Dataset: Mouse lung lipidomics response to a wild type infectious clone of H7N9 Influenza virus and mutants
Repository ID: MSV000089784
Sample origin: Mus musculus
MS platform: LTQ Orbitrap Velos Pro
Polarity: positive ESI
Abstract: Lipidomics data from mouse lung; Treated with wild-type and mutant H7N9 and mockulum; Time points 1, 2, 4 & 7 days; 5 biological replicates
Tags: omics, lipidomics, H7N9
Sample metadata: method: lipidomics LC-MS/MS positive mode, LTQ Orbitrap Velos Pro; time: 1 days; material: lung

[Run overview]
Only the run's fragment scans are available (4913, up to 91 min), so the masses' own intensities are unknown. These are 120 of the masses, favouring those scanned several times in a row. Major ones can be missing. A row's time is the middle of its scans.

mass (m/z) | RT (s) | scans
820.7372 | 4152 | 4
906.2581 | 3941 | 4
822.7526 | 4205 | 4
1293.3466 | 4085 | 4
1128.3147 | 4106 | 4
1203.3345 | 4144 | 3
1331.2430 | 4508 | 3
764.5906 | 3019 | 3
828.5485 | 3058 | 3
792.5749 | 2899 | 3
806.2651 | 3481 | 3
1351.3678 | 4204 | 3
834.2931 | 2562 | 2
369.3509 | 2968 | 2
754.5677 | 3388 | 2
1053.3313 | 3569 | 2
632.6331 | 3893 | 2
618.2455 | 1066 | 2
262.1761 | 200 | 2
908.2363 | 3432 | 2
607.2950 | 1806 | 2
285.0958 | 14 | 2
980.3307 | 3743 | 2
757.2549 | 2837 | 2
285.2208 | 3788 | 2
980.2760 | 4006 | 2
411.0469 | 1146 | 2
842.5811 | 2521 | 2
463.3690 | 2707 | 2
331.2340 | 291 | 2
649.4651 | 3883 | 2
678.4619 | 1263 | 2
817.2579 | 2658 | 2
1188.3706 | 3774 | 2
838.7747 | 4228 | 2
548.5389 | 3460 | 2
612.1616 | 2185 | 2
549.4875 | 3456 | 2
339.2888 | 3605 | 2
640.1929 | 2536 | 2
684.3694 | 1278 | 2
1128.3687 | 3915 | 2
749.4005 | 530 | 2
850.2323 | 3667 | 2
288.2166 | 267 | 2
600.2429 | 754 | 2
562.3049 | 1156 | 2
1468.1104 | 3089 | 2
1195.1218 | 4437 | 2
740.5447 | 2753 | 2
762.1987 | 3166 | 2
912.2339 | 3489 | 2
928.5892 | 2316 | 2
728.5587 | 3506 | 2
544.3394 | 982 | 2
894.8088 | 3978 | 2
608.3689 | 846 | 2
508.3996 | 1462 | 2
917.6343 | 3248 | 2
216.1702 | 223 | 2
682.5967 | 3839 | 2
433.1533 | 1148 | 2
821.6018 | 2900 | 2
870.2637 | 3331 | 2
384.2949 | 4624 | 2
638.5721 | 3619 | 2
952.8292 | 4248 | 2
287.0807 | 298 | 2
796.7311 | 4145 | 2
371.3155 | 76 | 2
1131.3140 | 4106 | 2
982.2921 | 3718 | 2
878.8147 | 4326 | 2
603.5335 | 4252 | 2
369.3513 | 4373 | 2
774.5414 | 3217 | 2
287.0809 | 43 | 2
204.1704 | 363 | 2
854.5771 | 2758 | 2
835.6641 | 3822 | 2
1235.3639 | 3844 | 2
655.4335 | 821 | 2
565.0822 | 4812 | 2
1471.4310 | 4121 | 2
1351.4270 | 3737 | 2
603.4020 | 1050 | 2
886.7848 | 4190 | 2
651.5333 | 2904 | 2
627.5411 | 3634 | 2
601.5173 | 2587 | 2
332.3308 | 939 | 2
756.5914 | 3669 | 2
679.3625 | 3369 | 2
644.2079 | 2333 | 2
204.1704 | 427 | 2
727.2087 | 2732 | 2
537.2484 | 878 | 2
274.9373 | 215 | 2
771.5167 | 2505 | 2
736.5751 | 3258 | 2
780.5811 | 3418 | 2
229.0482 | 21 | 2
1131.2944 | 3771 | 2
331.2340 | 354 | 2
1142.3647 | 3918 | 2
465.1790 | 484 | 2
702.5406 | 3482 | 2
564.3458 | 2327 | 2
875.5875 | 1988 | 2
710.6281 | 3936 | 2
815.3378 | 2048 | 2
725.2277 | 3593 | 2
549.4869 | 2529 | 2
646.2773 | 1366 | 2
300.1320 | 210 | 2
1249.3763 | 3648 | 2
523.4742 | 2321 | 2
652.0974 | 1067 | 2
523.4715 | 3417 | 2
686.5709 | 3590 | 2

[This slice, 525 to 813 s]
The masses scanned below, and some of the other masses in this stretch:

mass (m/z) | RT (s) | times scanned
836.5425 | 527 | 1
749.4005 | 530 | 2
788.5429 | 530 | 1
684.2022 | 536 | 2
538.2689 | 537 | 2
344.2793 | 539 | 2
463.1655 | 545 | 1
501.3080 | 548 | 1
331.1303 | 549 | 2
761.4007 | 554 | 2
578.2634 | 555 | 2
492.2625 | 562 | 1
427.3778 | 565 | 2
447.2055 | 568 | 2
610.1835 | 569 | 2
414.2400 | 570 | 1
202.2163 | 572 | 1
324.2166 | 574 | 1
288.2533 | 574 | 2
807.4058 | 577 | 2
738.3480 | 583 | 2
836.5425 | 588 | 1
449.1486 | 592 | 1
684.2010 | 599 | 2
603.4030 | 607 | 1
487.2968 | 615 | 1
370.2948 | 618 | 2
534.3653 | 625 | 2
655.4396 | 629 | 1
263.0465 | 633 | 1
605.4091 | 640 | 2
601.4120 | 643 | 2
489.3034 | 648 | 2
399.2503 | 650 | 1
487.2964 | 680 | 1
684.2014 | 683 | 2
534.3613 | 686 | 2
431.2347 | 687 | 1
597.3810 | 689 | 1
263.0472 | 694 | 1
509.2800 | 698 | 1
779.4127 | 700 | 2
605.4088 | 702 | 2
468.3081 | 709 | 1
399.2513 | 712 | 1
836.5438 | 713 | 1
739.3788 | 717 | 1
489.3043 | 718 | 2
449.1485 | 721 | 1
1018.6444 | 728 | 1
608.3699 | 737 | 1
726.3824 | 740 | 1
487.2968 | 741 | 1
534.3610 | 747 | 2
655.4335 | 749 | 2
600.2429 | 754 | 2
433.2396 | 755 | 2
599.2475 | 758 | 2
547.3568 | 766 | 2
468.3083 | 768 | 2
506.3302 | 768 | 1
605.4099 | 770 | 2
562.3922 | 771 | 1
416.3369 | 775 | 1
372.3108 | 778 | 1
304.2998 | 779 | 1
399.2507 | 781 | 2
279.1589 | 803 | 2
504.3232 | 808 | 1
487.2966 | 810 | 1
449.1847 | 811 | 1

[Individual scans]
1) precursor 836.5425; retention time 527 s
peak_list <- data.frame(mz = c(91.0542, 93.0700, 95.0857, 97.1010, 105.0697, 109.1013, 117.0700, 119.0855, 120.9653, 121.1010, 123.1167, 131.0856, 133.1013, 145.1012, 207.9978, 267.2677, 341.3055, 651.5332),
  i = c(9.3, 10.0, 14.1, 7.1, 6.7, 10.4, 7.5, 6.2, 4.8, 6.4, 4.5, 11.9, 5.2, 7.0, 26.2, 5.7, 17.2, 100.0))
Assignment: Level 3: PS 40:6 | C46H78NO10P | [M+H]+.
Peak assignments:
  91.0542 C7H7+
  93.0700 C7H9+
  95.0857 C7H11+
  97.1010 C7H13+
  105.0697 C8H9+
  109.1013 C8H13+
  117.0700 C9H9+
  119.0855 C9H11+
  121.1010 C9H13+
  123.1167 C9H15+
  131.0856 C10H11+
  133.1013 C10H13+
  145.1012 C11H13+
  267.2677 C18H35O+
  341.3055 C21H41O3+

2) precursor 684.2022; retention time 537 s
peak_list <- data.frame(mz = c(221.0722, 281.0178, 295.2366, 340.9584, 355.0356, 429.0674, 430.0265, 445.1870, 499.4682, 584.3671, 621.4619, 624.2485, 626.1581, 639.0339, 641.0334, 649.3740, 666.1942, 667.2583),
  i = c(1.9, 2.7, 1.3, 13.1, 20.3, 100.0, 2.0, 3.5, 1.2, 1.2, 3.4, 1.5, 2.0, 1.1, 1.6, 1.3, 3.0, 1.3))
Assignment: Likely siloxane background ion. This scan alone may not settle the call.

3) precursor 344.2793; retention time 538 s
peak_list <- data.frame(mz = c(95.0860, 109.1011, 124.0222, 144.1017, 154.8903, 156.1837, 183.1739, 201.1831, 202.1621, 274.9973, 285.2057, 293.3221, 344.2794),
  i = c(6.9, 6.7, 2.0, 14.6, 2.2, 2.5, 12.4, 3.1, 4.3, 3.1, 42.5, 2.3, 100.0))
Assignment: Composition C19H38NO4+; not identified further. Class: Fatty Acyls.
Peak assignments:
  95.0860 C7H11+
  109.1011 C8H13+
  144.1017 C7H14NO2+
  183.1739 C12H23O+
  285.2057 C16H29O4+ (loss of C3H9N)
  344.2794 precursor

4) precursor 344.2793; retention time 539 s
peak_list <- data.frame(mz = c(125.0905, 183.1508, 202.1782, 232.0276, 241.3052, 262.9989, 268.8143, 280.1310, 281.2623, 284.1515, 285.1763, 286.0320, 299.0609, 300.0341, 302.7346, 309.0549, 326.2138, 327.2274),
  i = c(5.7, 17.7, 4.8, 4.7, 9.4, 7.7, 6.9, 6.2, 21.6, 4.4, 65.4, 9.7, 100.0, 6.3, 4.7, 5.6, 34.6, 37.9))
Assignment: Tentative composition C19H38NO4+. Some main peaks are unassigned, so the spectrum may be mixed.

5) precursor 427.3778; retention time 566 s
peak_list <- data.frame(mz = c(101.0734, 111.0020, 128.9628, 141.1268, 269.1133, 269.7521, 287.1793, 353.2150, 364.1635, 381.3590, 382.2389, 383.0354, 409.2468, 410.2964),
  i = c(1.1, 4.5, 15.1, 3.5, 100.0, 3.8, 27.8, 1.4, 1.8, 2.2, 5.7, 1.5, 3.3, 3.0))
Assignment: Composition C26H51O4+; not identified further. This scan alone may not settle the call. Some main peaks are unassigned, so the spectrum may be mixed.

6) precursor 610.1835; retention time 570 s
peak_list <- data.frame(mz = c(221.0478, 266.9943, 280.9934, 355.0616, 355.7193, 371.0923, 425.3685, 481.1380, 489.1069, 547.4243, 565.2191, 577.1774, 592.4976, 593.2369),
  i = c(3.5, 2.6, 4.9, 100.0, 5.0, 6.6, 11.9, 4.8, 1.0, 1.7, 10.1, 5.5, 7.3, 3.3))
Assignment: Likely siloxane background ion. This scan alone may not settle the call.

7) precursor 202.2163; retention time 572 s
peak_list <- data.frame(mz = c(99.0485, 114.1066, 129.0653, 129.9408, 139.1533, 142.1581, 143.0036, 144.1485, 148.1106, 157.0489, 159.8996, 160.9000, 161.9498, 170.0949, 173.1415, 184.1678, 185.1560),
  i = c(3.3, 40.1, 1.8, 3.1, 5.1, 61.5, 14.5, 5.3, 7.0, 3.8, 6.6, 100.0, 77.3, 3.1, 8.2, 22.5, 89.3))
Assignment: Tentative composition C12H28NO+. Some main peaks are unassigned, so the spectrum may be mixed.

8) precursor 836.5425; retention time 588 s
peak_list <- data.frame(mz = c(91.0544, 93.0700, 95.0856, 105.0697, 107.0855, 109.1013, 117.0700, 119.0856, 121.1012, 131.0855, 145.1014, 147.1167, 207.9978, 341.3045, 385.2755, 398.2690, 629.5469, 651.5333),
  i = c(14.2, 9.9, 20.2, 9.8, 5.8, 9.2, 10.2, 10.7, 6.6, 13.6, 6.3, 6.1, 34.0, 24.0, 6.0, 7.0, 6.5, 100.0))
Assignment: PS 40:6, C46H78NO10P, [M+H]+; phosphatidylserine by its class-specific fragments. Only the total of carbons and double bonds is known.
Peak assignments:
  91.0544 C7H7+
  93.0700 C7H9+
  95.0856 C7H11+
  105.0697 C8H9+
  107.0855 C8H11+
  109.1013 C8H13+
  117.0700 C9H9+
  119.0856 C9H11+
  121.1012 C9H13+
  131.0855 C10H11+
  145.1014 C11H13+
  147.1167 C11H15+
  341.3045 C21H41O3+
  385.2755 C25H37O3+
  398.2690 C25H36NO3+

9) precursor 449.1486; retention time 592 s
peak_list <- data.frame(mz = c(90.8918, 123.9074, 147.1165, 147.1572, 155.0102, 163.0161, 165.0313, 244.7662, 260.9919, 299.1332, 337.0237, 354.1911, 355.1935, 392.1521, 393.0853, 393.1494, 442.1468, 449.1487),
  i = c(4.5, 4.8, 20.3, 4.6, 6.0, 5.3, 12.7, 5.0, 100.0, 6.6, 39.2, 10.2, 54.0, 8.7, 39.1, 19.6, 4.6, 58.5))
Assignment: Precursor loses C4H8 to 393.0853. By mass alone: 147.1165 C11H15+.

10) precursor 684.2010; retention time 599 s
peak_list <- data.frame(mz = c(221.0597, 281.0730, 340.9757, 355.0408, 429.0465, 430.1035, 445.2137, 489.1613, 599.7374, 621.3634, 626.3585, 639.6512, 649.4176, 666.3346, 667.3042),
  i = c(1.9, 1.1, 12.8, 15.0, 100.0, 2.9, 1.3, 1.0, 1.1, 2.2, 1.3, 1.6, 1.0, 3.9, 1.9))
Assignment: Likely siloxane background ion. This scan alone may not settle the call.

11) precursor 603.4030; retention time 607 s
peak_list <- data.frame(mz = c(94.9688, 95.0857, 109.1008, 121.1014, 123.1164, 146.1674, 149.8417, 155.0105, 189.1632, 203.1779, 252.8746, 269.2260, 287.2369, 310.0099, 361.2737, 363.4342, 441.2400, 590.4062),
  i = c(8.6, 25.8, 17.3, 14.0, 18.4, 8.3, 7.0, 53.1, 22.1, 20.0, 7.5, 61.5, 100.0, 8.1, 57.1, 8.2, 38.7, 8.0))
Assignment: By mass alone: 123.1164 C9H15+, 121.1014 C9H13+, 109.1008 C8H13+, 95.0857 C7H11+.

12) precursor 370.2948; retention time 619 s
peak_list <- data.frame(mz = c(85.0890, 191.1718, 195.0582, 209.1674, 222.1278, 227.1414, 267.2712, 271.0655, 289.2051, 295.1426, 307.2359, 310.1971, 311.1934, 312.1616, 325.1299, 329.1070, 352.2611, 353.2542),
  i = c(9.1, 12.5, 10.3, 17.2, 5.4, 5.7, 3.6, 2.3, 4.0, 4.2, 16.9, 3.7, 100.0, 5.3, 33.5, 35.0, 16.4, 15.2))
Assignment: Composition C21H40NO4+; not identified further. This scan alone may not settle the call. Some main peaks are unassigned, so the spectrum may be mixed.

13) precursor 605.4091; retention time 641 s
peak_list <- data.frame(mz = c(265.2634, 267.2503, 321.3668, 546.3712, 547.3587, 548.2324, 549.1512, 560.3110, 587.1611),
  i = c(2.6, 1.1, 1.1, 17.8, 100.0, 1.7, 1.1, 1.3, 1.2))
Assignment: Ranked ion formulas (unconfirmed): C41H53N2O2+, score 0.19.

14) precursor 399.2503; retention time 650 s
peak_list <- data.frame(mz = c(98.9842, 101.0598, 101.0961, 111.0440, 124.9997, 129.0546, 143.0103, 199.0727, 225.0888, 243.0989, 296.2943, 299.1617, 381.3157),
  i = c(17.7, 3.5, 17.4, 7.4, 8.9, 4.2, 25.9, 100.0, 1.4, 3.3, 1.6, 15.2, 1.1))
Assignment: C18H39O7P, [M+H]+: Tri(butoxyethyl)phosphate or an isomer (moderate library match). CCCCOCCOP(=O)(OCCOCCCC)OCCOCCCC.
Peak assignments:
  124.9997 C2H6O4P+
  143.0103 C2H8O5P+
  199.0727 C6H16O5P+
  225.0888 C8H18O5P+
  243.0989 C8H20O6P+
  299.1617 C12H28O6P+

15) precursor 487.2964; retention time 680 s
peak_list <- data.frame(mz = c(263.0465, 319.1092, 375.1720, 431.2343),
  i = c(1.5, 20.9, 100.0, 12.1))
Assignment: C29H44O4P+; most likely C29H43O4P as [M+H]+. No structure assigned. Class: Organic phosphoric acids and derivatives.
Possible structures for C29H43O4P [M+H]+ (probability):
  CC(C)(C)c1cc2c(c(C(C)(C)C)c1)OP(=O)(O)Oc1c(cc(C(C)(C)C)cc1C(C)(C)C)C2, p=0.52
  CC(C)(C)c1ccc2c(C(C)(C)C)c1Cc1c(C(C)(C)C)ccc(c1C(C)(C)C)OP(=O)(O)O2, p=0.04
  COP1(=O)Oc2c(cc(C(C)(C)C)cc2C(C)(C)C)-c2cc(C(C)(C)C)cc(C(C)(C)C)c2O1, p=0.04
  CC(C)(C)c1cc2c(c(C(C)(C)C)c1)Cc1c(cc(C(C)(C)C)cc1C(C)(C)C)OP(=O)(O)O2, p=0.04
  none of these, p=0.36
Peak assignments:
  319.1092 C17H20O4P+
  375.1720 C21H28O4P+
  431.2343 C25H36O4P+ (loss of C4H8)

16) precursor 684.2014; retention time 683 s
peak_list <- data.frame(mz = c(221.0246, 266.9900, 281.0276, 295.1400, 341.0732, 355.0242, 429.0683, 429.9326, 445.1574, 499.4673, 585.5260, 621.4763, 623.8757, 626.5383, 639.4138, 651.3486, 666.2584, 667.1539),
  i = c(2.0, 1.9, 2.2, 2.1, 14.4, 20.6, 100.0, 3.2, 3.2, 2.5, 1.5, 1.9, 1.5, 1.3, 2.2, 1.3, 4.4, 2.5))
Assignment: Likely siloxane background ion. This scan alone may not settle the call.

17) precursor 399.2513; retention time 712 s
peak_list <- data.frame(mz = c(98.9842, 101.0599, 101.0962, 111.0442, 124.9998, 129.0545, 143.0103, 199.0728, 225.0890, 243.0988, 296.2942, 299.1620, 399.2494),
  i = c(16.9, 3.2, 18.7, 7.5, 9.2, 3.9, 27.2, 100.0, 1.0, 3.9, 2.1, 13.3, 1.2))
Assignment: Formula C18H39O7P, ion [M+H]+. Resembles Tri(butoxyethyl)phosphate (CCCCOCCOP(=O)(OCCOCCCC)OCCOCCCC) but not peak for peak; possibly an isomer. Belongs to Organic acids and derivatives / Organic phosphoric acids and derivatives.
Peak assignments:
  124.9998 C2H6O4P+
  143.0103 C2H8O5P+
  199.0728 C6H16O5P+
  225.0890 C8H18O5P+
  243.0988 C8H20O6P+
  299.1620 C12H28O6P+
  399.2494 precursor

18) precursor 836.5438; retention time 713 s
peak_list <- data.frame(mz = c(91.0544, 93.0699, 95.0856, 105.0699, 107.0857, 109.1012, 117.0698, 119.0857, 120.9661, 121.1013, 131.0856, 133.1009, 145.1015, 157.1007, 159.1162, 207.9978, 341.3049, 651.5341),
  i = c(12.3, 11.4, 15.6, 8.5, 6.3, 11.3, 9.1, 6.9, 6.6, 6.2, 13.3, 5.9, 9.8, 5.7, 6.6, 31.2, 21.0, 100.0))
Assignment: Lipid: PS 40:6 (C46H78NO10P, [M+H]+).
Peak assignments:
  91.0544 C7H7+
  93.0699 C7H9+
  95.0856 C7H11+
  105.0699 C8H9+
  107.0857 C8H11+
  109.1012 C8H13+
  117.0698 C9H9+
  119.0857 C9H11+
  121.1013 C9H13+
  131.0856 C10H11+
  133.1009 C10H13+
  145.1015 C11H13+
  157.1007 C12H13+
  159.1162 C12H15+
  341.3049 C21H41O3+

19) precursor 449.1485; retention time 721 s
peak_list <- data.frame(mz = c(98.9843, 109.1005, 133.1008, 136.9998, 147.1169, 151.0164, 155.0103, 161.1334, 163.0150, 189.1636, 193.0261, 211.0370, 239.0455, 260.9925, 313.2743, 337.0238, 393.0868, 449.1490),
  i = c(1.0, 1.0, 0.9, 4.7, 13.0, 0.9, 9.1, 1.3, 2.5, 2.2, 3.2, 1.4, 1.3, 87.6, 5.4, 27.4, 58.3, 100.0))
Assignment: Precursor loses C4H8 to 393.0868. By mass alone: 147.1169 C11H15+.

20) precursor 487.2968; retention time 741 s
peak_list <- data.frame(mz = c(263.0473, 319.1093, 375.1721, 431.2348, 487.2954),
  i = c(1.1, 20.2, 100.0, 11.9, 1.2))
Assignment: C29H44O4P+; most likely C29H43O4P as [M+H]+. No structure assigned.
Possible structures for C29H43O4P [M+H]+ (probability):
  CC(C)(C)c1cc2c(c(C(C)(C)C)c1)OP(=O)(O)Oc1c(cc(C(C)(C)C)cc1C(C)(C)C)C2, p=0.52
  CC(C)(C)c1ccc2c(C(C)(C)C)c1Cc1c(C(C)(C)C)ccc(c1C(C)(C)C)OP(=O)(O)O2, p=0.04
  COP1(=O)Oc2c(cc(C(C)(C)C)cc2C(C)(C)C)-c2cc(C(C)(C)C)cc(C(C)(C)C)c2O1, p=0.04
  CC(C)(C)c1cc2c(c(C(C)(C)C)c1)Cc1c(cc(C(C)(C)C)cc1C(C)(C)C)OP(=O)(O)O2, p=0.04
  none of these, p=0.36
Peak assignments:
  319.1093 C17H20O4P+
  375.1721 C21H28O4P+
  431.2348 C25H36O4P+ (loss of C4H8)
  487.2954 precursor

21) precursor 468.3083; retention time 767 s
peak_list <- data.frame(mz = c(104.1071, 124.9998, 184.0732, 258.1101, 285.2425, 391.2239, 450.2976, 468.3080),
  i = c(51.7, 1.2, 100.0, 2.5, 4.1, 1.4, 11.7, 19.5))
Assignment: Fragments are those of a lysophosphatidylcholine. Mass fits LPC 14:0, C22H46NO7P, as [M+H]+. The spectrum gives chain length, not branching or attachment site.
Peak assignments:
  104.1071 C5H14NO+
  184.0732 C5H15NO4P+
  285.2425 C17H33O3+
  450.2976 C22H45NO6P+ (loss of H2O)
  468.3080 precursor

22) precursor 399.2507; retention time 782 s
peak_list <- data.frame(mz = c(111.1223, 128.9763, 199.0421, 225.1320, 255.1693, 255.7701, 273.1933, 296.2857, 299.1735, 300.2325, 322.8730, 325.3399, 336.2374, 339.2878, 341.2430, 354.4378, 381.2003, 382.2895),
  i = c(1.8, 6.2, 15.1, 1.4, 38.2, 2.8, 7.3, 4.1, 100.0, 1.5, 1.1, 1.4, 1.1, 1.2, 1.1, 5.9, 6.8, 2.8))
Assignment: Composition C18H40O7P+; not identified further. This scan alone may not settle the call. Some main peaks are unassigned, so the spectrum may be mixed.

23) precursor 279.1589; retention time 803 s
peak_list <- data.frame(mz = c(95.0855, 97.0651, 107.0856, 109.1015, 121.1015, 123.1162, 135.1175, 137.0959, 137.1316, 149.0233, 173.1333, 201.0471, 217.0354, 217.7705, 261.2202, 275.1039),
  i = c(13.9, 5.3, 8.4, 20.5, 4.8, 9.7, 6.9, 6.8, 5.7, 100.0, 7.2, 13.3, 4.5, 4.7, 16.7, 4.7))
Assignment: C16H23O4+; most likely C16H22O4 as [M+H]+. No structure assigned. Class: Benzene and substituted derivatives.
Peak assignments:
  95.0855 C7H11+
  97.0651 C6H9O+
  107.0856 C8H11+
  109.1015 C8H13+
  121.1015 C9H13+
  123.1162 C9H15+
  135.1175 C10H15+
  137.0959 C9H13O+
  137.1316 C10H17+
  149.0233 C8H5O3+
  173.1333 C13H17+

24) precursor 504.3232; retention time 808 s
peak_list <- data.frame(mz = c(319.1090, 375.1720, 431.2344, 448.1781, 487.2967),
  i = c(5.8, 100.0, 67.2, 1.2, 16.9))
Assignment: Tentative composition C29H47NO4P+.
Possible structures for C29H43O4P [M+NH4]+ (probability):
  CC(C)(C)c1cc2c(c(C(C)(C)C)c1)OP(=O)(O)Oc1c(cc(C(C)(C)C)cc1C(C)(C)C)C2, p=0.46
  none of these, p=0.54
Peak assignments:
  319.1090 C17H20O4P+
  375.1720 C21H28O4P+
  431.2344 C25H36O4P+ (loss of C4H11N)
  487.2967 C29H44O4P+ (loss of NH3)

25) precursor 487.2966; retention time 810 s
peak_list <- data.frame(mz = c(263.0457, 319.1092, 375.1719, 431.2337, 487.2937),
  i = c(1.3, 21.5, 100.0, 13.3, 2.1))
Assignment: C29H44O4P+; most likely C29H43O4P as [M+H]+. No structure assigned. Class: Organic phosphoric acids and derivatives.
Possible structures for C29H43O4P [M+H]+ (probability):
  CC(C)(C)c1cc2c(c(C(C)(C)C)c1)OP(=O)(O)Oc1c(cc(C(C)(C)C)cc1C(C)(C)C)C2, p=0.52
  CC(C)(C)c1ccc2c(C(C)(C)C)c1Cc1c(C(C)(C)C)ccc(c1C(C)(C)C)OP(=O)(O)O2, p=0.04
  COP1(=O)Oc2c(cc(C(C)(C)C)cc2C(C)(C)C)-c2cc(C(C)(C)C)cc(C(C)(C)C)c2O1, p=0.04
  CC(C)(C)c1cc2c(c(C(C)(C)C)c1)Cc1c(cc(C(C)(C)C)cc1C(C)(C)C)OP(=O)(O)O2, p=0.04
  none of these, p=0.36
Peak assignments:
  319.1092 C17H20O4P+
  375.1719 C21H28O4P+
  431.2337 C25H36O4P+ (loss of C4H8)
  487.2937 precursor

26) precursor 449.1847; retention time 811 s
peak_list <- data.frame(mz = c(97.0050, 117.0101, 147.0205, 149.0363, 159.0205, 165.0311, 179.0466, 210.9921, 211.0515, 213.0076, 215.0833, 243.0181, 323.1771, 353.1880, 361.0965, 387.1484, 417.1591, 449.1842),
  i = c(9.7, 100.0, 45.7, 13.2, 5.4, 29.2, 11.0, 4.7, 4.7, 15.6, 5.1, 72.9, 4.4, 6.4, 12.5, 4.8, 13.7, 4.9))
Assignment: Tentative composition C20H35O7P2+.
Peak assignments:
  97.0050 CH6O3P+
  147.0205 C5H8O3P+
  149.0363 C5H10O3P+
  159.0205 C6H8O3P+
  165.0311 C5H10O4P+
  179.0466 C6H12O4P+
  210.9921 C5H9O5P2+
  211.0515 C10H12O3P+
  213.0076 C5H11O5P2+
  215.0833 C10H16O3P+
  243.0181 C6H13O6P2+
  323.1771 C18H28O3P+
  353.1880 C19H30O4P+ (loss of CH5O3P)
  361.0965 C15H23O6P2+ (loss of C5H12O)
  387.1484 C18H29O5P2+ (loss of C2H6O2)
  417.1591 C19H31O6P2+ (loss of CH4O)
  449.1842 precursor

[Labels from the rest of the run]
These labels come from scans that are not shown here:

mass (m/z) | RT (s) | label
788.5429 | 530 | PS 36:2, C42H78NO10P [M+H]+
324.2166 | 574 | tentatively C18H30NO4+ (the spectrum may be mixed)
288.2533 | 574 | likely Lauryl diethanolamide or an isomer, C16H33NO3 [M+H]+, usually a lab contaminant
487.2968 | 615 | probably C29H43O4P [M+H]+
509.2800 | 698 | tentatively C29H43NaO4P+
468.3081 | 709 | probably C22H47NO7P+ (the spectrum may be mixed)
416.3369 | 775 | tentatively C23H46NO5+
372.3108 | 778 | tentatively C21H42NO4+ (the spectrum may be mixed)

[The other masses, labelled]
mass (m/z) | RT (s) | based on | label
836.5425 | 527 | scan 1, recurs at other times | PS 40:6, C46H78NO10P [M+H]+ (perhaps background, or a peak's tail)
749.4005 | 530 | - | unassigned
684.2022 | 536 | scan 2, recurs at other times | probably a siloxane background ion (perhaps background, or a peak's tail)
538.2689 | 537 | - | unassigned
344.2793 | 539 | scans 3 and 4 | C19H38NO4+
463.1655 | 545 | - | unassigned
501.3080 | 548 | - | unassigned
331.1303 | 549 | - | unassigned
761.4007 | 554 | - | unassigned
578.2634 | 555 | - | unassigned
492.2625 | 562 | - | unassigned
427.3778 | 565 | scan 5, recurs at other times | probably C26H51O4+ (the spectrum may be mixed) (perhaps background, or a peak's tail)
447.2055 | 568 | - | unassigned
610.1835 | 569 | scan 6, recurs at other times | probably a siloxane background ion (perhaps background, or a peak's tail)
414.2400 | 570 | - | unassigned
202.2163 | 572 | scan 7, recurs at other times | tentatively C12H28NO+ (the spectrum may be mixed) (perhaps background, or a peak's tail)
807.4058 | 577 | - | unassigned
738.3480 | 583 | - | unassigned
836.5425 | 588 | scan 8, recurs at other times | PS 40:6, C46H78NO10P [M+H]+ (perhaps background, or a peak's tail)
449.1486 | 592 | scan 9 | unassigned
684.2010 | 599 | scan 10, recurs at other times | probably a siloxane background ion (perhaps background, or a peak's tail)
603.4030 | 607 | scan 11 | unassigned
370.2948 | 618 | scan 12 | probably C21H40NO4+ (the spectrum may be mixed)
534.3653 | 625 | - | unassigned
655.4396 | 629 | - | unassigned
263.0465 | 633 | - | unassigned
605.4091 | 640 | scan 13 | unassigned
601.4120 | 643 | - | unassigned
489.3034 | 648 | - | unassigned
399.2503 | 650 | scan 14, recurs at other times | tentatively Tri(butoxyethyl)phosphate or an isomer, C18H39O7P [M+H]+, usually a lab contaminant (perhaps background, or a peak's tail)
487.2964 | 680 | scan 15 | probably C29H43O4P [M+H]+
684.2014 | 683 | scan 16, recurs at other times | probably a siloxane background ion (perhaps background, or a peak's tail)
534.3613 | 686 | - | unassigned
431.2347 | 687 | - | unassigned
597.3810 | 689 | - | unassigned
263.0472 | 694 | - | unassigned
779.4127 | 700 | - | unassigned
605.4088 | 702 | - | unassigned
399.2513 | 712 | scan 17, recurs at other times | tentatively Tri(butoxyethyl)phosphate or an isomer, C18H39O7P [M+H]+, usually a lab contaminant (perhaps background, or a peak's tail)
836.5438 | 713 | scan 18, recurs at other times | PS 40:6, C46H78NO10P [M+H]+ (perhaps background, or a peak's tail)
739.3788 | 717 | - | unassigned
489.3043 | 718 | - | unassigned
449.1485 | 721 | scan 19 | unassigned
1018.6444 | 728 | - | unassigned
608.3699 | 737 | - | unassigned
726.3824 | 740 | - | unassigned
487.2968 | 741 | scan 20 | probably C29H43O4P [M+H]+
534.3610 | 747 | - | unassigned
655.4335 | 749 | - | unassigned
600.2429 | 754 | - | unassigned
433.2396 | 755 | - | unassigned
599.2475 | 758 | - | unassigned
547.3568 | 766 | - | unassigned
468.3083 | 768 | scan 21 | LPC 14:0, C22H46NO7P [M+H]+
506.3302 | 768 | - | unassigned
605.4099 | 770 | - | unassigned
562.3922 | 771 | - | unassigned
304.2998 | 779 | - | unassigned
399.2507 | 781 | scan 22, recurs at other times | probably C18H40O7P+ (the spectrum may be mixed) (perhaps background, or a peak's tail)
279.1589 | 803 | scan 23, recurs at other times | probably C16H22O4 [M+H]+ (perhaps background, or a peak's tail)
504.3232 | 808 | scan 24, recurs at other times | tentatively C29H47NO4P+ (perhaps background, or a peak's tail)
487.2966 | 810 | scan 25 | probably C29H43O4P [M+H]+
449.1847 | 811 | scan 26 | tentatively C20H35O7P2+